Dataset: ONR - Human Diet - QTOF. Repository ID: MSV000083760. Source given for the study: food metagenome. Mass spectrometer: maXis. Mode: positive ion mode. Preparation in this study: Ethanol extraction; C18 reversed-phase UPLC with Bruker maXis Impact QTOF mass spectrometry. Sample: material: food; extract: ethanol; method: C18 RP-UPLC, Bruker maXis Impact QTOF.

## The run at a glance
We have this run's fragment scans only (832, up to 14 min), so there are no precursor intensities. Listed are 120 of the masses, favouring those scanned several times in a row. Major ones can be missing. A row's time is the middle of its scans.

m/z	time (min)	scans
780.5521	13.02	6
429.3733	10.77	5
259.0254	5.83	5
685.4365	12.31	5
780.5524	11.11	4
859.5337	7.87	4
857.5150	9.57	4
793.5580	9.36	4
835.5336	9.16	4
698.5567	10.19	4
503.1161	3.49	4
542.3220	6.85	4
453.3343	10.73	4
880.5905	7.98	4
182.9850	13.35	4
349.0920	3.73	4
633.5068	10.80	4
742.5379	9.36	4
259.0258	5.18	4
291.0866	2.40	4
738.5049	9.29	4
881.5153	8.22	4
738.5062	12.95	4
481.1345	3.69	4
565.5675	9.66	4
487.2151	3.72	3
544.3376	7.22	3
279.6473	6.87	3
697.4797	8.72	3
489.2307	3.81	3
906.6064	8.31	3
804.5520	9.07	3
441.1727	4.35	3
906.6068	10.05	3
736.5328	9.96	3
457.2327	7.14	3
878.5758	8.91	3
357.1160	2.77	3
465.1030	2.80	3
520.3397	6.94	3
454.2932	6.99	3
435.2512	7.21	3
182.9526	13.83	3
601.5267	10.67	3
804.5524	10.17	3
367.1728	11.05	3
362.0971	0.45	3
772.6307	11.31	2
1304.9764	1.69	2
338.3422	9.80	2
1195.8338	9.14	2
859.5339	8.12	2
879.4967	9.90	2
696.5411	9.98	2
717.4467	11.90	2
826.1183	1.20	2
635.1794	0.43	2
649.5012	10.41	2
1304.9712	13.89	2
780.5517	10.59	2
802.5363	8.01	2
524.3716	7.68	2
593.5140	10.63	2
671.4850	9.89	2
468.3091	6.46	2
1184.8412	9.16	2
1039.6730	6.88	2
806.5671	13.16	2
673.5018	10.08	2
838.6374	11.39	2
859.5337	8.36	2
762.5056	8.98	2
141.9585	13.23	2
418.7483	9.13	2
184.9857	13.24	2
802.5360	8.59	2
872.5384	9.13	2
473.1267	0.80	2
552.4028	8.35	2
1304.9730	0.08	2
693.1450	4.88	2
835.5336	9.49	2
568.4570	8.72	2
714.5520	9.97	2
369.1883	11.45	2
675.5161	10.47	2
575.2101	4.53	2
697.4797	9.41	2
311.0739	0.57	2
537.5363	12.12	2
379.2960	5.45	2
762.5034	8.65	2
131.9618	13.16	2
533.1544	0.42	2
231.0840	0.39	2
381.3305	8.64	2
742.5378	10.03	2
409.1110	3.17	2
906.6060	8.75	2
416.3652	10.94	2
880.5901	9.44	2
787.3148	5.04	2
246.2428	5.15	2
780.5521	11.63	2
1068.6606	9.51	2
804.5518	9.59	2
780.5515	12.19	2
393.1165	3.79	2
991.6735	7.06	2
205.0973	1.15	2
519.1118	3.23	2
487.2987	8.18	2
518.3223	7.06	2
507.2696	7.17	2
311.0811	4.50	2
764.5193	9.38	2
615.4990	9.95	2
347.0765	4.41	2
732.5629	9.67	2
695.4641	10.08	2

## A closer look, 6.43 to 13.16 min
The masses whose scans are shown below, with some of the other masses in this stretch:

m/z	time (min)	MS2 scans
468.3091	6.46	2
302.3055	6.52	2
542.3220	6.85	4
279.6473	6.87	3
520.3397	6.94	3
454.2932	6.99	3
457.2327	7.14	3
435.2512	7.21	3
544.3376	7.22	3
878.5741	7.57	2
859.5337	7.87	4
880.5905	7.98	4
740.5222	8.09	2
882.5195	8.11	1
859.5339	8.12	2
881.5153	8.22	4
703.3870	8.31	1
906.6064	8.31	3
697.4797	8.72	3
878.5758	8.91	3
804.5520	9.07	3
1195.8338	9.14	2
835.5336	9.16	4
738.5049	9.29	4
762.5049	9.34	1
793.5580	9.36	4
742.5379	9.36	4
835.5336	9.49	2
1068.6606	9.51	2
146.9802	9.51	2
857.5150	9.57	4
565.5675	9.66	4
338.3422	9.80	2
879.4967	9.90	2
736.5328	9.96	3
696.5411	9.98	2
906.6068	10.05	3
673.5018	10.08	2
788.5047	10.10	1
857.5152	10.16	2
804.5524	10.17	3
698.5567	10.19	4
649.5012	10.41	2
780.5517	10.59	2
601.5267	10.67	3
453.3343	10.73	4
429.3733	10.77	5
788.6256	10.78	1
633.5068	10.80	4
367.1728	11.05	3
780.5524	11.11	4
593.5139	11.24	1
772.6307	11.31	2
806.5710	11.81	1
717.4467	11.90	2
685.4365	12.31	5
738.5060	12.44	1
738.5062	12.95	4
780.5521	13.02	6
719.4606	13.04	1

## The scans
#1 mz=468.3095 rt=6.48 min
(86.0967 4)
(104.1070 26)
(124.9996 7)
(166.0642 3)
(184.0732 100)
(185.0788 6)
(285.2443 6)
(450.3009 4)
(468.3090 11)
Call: Lipid: LPC 14:0 (C22H46NO7P, [M+H]+).
Assigned peaks:
- 468.3090 = C22H47NO7P+ precursor
- 184.0732 = C5H15NO4P+
- 124.9996 = C2H6O4P+
- 104.1070 = C5H14NO+
- 86.0967 = C5H12N+

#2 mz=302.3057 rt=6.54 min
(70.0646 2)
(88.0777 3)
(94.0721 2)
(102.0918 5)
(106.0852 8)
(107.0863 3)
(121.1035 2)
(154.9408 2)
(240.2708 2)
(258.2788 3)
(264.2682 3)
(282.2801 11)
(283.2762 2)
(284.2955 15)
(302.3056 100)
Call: Ion C18H40NO2+, likely [M+H]+ of C18H39NO2; structure open.

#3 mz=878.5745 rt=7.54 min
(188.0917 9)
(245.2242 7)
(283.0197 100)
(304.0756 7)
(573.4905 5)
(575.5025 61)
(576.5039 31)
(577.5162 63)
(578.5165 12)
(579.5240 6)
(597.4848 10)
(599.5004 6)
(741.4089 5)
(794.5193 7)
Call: Best ion formula, uncertain: C45H85NO13P+.

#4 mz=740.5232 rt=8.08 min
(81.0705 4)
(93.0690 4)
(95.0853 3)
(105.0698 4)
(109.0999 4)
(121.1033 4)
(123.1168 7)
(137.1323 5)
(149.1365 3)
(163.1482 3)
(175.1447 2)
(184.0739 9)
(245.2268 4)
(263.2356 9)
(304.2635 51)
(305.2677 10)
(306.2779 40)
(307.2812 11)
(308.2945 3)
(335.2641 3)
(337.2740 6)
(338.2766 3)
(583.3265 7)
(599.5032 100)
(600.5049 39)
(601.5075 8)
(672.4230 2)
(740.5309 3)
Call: The ion is C41H75NO8P+. Likely class: Glycerophospholipids.
Assigned peaks:
- 740.5309 = C41H75NO8P+ precursor
- 599.5032 = C39H67O4+
- 337.2740 = C21H37O3+
- 304.2635 = C20H34NO+
- 184.0739 = C5H15NO4P+
- 137.1323 = C10H17+
- 123.1168 = C9H15+
- 93.0690 = C7H9+
- 81.0705 = C6H9+

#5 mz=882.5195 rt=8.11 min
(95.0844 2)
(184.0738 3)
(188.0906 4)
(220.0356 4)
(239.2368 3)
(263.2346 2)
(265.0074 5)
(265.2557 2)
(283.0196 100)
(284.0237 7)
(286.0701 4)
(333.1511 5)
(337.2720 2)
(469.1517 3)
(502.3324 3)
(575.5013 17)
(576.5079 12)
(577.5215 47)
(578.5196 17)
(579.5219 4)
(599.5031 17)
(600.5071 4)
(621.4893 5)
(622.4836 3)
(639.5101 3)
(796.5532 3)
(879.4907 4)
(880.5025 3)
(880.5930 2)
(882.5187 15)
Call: Likely the lipid PI 36:4 (C45H79O13P, [M+Na]+). What was isolated is the M+1 isotope of that ion.

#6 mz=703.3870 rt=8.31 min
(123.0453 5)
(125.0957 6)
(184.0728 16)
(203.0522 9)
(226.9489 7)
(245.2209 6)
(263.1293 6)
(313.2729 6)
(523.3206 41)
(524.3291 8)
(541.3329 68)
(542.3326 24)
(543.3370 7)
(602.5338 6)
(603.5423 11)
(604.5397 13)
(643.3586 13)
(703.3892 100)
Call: Mass differences fit C6H10O5 to 541.3329. Low-mass fragments fit 125.0957 C8H13O+.

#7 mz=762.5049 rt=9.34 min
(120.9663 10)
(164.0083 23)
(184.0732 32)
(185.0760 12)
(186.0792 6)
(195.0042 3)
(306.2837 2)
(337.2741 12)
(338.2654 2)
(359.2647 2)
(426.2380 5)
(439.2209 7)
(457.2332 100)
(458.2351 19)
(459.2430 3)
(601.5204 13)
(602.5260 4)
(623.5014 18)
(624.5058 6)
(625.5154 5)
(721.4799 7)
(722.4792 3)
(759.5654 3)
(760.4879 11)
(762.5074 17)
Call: Ion C41H74NNaO8P+, likely [M+Na]+ of C41H74NO8P; structure open. Likely class: Glycerophospholipids.
Assigned peaks:
- 762.5074 = C41H74NNaO8P+ precursor
- 625.5154 = C39H70NaO4+
- 601.5204 = C39H69O4+
- 439.2209 = C21H37NaO6P+
- 426.2380 = C20H38NNaO5P+
- 337.2741 = C21H37O3+
- 164.0083 = C2H8NNaO4P+

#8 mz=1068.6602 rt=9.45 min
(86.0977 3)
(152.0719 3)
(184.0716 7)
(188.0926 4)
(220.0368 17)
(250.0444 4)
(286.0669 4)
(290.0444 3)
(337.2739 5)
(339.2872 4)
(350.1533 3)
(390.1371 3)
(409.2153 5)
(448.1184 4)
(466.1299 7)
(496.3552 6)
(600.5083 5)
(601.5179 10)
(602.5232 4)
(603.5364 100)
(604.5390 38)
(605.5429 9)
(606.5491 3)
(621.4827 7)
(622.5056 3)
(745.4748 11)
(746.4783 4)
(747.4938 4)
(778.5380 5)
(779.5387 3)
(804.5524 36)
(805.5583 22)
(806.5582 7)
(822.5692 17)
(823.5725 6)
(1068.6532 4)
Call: Ion C53H99NO18P+, likely [M+H]+ of C53H98NO18P; structure open. A better scan would help confirm this.
Assigned peaks:
- 1068.6532 = C53H99NO18P+ precursor
- 822.5692 = C39H85NO14P+
- 805.5583 = C43H82O11P+
- 804.5524 = C43H81O11P+•
- 745.4748 = C39H69O13+
- 603.5364 = C39H71O4+
- 601.5179 = C39H69O4+
- 496.3552 = C28H51NO4P+
- 466.1299 = C28H20NO6+
- 448.1184 = C28H18NO5+
- 409.2153 = C29H29O2+
- 337.2739 = C21H37O3+
- 220.0368 = C7H11NO5P+
- 188.0926 = C8H14NO4+

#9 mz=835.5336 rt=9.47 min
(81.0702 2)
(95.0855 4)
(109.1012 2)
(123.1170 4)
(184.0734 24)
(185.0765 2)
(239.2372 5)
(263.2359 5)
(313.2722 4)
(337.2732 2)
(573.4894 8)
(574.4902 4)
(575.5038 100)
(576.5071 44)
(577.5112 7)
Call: Tentatively the lipid PI 34:2 (C43H79O13P, [M+H]+).
Assigned peaks:
- 575.5038 = C37H67O4+
- 573.4894 = C37H65O4+
- 263.2359 = C18H31O+
- 239.2372 = C16H31O+

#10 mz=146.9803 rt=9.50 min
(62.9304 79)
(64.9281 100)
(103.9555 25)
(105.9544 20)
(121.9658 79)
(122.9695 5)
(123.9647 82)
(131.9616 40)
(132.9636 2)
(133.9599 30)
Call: Likely inorganic or metal-containing ion.

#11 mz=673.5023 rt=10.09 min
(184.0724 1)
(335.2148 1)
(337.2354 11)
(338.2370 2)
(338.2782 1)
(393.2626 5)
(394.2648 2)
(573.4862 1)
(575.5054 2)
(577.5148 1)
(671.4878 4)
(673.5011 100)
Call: Best ion formula, uncertain: C39H70NaO7+.
Assigned peaks:
- 673.5011 = C39H70NaO7+ precursor
- 393.2626 = C23H37O5+
- 337.2354 = C18H34NaO4+

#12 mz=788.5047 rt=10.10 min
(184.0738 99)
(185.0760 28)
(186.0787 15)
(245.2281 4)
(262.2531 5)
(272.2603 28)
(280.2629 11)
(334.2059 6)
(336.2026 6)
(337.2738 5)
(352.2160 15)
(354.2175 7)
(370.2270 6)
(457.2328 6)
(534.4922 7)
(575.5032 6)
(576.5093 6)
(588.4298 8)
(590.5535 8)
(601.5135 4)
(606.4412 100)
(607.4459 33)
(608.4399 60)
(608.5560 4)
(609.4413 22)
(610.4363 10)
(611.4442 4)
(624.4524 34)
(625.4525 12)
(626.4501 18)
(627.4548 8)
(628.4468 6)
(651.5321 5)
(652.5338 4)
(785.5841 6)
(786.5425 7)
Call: Mass differences fit C6H10O5 to 626.4501, C6H12O6 to 608.4399.

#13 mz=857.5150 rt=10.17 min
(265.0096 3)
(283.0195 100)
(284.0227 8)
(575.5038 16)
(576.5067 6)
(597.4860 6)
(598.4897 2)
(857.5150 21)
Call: Ion C43H79NaO13P+, likely [M+Na]+ of C43H79O13P; structure open. Likely class: Glycerophospholipids.
Assigned peaks:
- 857.5150 = C43H79NaO13P+ precursor
- 575.5038 = C37H67O4+
- 283.0195 = C6H13NaO9P+

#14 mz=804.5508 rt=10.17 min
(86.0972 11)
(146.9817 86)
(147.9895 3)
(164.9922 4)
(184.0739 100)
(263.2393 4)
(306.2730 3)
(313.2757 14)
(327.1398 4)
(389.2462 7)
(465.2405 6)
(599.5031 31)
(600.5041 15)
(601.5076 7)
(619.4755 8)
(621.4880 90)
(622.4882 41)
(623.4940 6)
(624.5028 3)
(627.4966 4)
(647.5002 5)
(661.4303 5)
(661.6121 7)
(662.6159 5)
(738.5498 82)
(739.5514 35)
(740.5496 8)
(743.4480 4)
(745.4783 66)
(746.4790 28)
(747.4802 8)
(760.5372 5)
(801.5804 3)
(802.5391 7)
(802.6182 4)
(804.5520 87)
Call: The ion is C44H80NNaO8P+. Likely class: Glycerophospholipids.
Assigned peaks:
- 804.5520 = C44H80NNaO8P+ precursor
- 745.4783 = C41H71NaO8P+
- 621.4880 = C41H65O4+
- 599.5031 = C39H67O4+
- 465.2405 = C25H38O6P+
- 313.2757 = C22H35N+•
- 164.9922 = C2H7NaO5P+
- 146.9817 = C2H5NaO4P+
- 86.0972 = C5H12N+

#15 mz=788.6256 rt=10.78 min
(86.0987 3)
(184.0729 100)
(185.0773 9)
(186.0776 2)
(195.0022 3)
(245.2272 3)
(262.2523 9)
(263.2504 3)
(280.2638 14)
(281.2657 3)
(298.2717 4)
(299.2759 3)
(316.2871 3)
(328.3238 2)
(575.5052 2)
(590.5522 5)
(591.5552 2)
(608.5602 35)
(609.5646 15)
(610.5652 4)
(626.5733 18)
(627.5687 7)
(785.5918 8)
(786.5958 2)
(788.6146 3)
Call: Mass differences fit C6H10O5 to 626.5733, C6H12O6 to 608.5602.

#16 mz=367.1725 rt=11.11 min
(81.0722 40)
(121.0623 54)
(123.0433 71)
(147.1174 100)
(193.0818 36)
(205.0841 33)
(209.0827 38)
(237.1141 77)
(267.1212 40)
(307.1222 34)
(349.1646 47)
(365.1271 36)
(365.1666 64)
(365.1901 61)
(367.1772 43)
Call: Best ion formula, uncertain: C17H28NaO7+. The call may need more than this one scan.

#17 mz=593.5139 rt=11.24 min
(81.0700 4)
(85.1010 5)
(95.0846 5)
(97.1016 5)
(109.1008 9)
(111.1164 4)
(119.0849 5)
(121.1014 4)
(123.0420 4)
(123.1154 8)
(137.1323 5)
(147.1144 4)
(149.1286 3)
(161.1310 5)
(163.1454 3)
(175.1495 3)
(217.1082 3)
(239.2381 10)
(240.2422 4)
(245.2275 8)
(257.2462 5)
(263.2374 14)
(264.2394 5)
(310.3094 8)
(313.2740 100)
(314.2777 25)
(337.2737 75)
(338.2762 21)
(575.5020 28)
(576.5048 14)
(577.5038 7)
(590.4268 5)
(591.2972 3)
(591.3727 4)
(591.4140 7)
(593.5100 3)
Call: Ion C37H69O5+, likely [M+H]+ of C37H68O5; structure open. Likely class: Glycerolipids.
Assigned peaks:
- 593.5100 = C37H69O5+ precursor
- 575.5020 = C37H67O4+
- 337.2737 = C21H37O3+
- 313.2740 = C19H37O3+
- 263.2374 = C18H31O+
- 137.1323 = C10H17+
- 121.1014 = C9H13+
- 119.0849 = C9H11+
- 111.1164 = C8H15+
- 109.1008 = C8H13+
- 97.1016 = C7H13+
- 95.0846 = C7H11+
- 85.1010 = C6H13+
- 81.0700 = C6H9+

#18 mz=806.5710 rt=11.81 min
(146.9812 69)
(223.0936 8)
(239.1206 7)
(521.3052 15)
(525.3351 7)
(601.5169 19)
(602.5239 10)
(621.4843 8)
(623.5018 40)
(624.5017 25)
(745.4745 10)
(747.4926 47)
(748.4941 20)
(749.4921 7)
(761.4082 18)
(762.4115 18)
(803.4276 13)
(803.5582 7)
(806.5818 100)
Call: Best ion formula, uncertain: C44H82NNaO8P+. Likely class: Glycerophospholipids.
Assigned peaks:
- 747.4926 = C41H73NaO8P+
- 525.3351 = C29H50O6P+
- 223.0936 = C10H16NaO4+
- 146.9812 = C2H5NaO4P+

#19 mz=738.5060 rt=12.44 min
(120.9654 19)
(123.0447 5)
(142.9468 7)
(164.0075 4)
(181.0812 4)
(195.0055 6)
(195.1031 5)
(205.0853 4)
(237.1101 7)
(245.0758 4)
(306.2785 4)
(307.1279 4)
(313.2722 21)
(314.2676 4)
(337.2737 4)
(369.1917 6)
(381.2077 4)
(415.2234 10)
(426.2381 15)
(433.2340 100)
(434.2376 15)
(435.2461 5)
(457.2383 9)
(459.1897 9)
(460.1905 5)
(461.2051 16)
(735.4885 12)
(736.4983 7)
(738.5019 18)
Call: Ion C39H74NNaO8P+, likely [M+Na]+ of C39H74NO8P; structure open. Likely class: Glycerophospholipids.
Assigned peaks:
- 426.2381 = C20H38NNaO5P+
- 337.2737 = C21H37O3+
- 307.1279 = C11H25NaO6P+
- 306.2785 = C20H36NO+
- 237.1101 = C11H18NaO4+
- 205.0853 = C12H13O3+
- 164.0075 = C2H8NNaO4P+
- 123.0447 = C7H7O2+

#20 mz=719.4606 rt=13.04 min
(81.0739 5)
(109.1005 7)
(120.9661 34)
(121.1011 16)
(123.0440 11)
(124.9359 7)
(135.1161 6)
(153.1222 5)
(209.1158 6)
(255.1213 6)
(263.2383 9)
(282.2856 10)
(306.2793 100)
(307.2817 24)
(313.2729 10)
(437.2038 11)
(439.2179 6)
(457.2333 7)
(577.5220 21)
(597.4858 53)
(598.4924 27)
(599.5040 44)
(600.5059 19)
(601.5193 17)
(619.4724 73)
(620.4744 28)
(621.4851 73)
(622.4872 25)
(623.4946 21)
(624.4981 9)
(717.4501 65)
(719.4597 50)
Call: Best ion formula, uncertain: C39H69NaO8P+.

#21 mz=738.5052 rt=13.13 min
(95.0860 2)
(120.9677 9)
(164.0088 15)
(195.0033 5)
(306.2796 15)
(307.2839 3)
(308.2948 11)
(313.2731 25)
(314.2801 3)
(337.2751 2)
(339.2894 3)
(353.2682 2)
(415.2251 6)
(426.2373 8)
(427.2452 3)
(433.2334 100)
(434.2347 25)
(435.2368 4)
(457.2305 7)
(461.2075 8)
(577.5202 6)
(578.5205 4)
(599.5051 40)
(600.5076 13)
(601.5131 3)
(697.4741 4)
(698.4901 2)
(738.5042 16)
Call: Ion C39H74NNaO8P+, likely [M+Na]+ of C39H74NO8P; structure open. Likely class: Glycerophospholipids.
Assigned peaks:
- 738.5042 = C39H74NNaO8P+ precursor
- 577.5202 = C37H69O4+
- 426.2373 = C20H38NNaO5P+
- 415.2251 = C21H36O6P+
- 313.2731 = C19H37O3+
- 308.2948 = C20H38NO+
- 306.2796 = C20H36NO+
- 195.0033 = C3H9NaO6P+
- 164.0088 = C2H8NNaO4P+
- 120.9677 = C2H2O4P+

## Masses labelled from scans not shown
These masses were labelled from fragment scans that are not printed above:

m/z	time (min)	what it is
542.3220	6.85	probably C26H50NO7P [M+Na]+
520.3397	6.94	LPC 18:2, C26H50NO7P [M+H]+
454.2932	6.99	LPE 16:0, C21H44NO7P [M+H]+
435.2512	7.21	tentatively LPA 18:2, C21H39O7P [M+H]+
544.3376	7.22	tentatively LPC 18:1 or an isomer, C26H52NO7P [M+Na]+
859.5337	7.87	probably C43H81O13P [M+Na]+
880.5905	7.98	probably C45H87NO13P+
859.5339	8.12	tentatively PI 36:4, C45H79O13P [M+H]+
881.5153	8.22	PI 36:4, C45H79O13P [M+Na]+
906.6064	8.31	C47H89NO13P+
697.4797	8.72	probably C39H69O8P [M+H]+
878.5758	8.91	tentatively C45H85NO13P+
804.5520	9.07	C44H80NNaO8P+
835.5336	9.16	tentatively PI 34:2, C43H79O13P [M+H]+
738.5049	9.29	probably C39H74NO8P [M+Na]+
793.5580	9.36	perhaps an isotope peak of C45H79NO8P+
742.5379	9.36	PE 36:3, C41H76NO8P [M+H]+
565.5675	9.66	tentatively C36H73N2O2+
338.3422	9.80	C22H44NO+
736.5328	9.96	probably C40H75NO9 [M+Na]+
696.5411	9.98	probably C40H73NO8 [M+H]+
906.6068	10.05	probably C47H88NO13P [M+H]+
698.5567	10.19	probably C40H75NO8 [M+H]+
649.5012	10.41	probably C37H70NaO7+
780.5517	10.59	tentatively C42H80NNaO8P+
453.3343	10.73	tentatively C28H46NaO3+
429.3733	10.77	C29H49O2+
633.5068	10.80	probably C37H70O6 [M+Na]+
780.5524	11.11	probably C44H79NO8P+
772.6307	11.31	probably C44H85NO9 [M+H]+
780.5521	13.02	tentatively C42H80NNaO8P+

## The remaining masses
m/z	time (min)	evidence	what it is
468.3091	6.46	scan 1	LPC 14:0, C22H46NO7P [M+H]+
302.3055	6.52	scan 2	probably C18H39NO2 [M+H]+
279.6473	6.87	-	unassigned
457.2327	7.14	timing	probably [M+Na]+ of the molecule that gives 435.2512 (tentatively LPA 18:2)
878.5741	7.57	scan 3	tentatively C45H85NO13P+
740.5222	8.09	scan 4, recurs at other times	C41H75NO8P+ (perhaps background, or a peak's tail)
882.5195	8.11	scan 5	perhaps an isotope peak of C45H79NaO13P+
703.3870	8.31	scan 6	unassigned
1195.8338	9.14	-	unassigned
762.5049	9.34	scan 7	probably C41H74NO8P [M+Na]+
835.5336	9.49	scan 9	tentatively PI 34:2, C43H79O13P [M+H]+
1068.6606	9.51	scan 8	probably C53H98NO18P [M+H]+
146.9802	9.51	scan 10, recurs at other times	probably an inorganic or metal-containing ion (perhaps background, or a peak's tail)
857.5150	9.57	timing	probably [M+Na]+ of the molecule that gives 835.5336 (tentatively PI 34:2)
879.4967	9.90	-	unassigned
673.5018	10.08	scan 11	tentatively C39H70NaO7+
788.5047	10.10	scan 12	unassigned
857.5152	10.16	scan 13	probably C43H79O13P [M+Na]+
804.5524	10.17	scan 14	C44H80NNaO8P+
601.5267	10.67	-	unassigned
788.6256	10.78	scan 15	unassigned
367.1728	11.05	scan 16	tentatively C17H28NaO7+
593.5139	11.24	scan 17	probably C37H68O5 [M+H]+
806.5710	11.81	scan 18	tentatively C44H82NNaO8P+
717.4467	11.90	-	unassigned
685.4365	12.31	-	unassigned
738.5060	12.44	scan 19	probably C39H74NO8P [M+Na]+
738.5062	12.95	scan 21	probably C39H74NO8P [M+Na]+
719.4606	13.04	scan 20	tentatively C39H69NaO8P+

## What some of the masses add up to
- At 7.21 min, 2 masses probably come from one molecule, tentatively LPA 18:2 (C21H39O7P): 435.2512 [M+H]+ and 457.2327 [M+Na]+.
- At 9.49 min, 2 masses probably come from one molecule, tentatively PI 34:2 (C43H79O13P): 835.5336 [M+H]+ and 857.5150 [M+Na]+.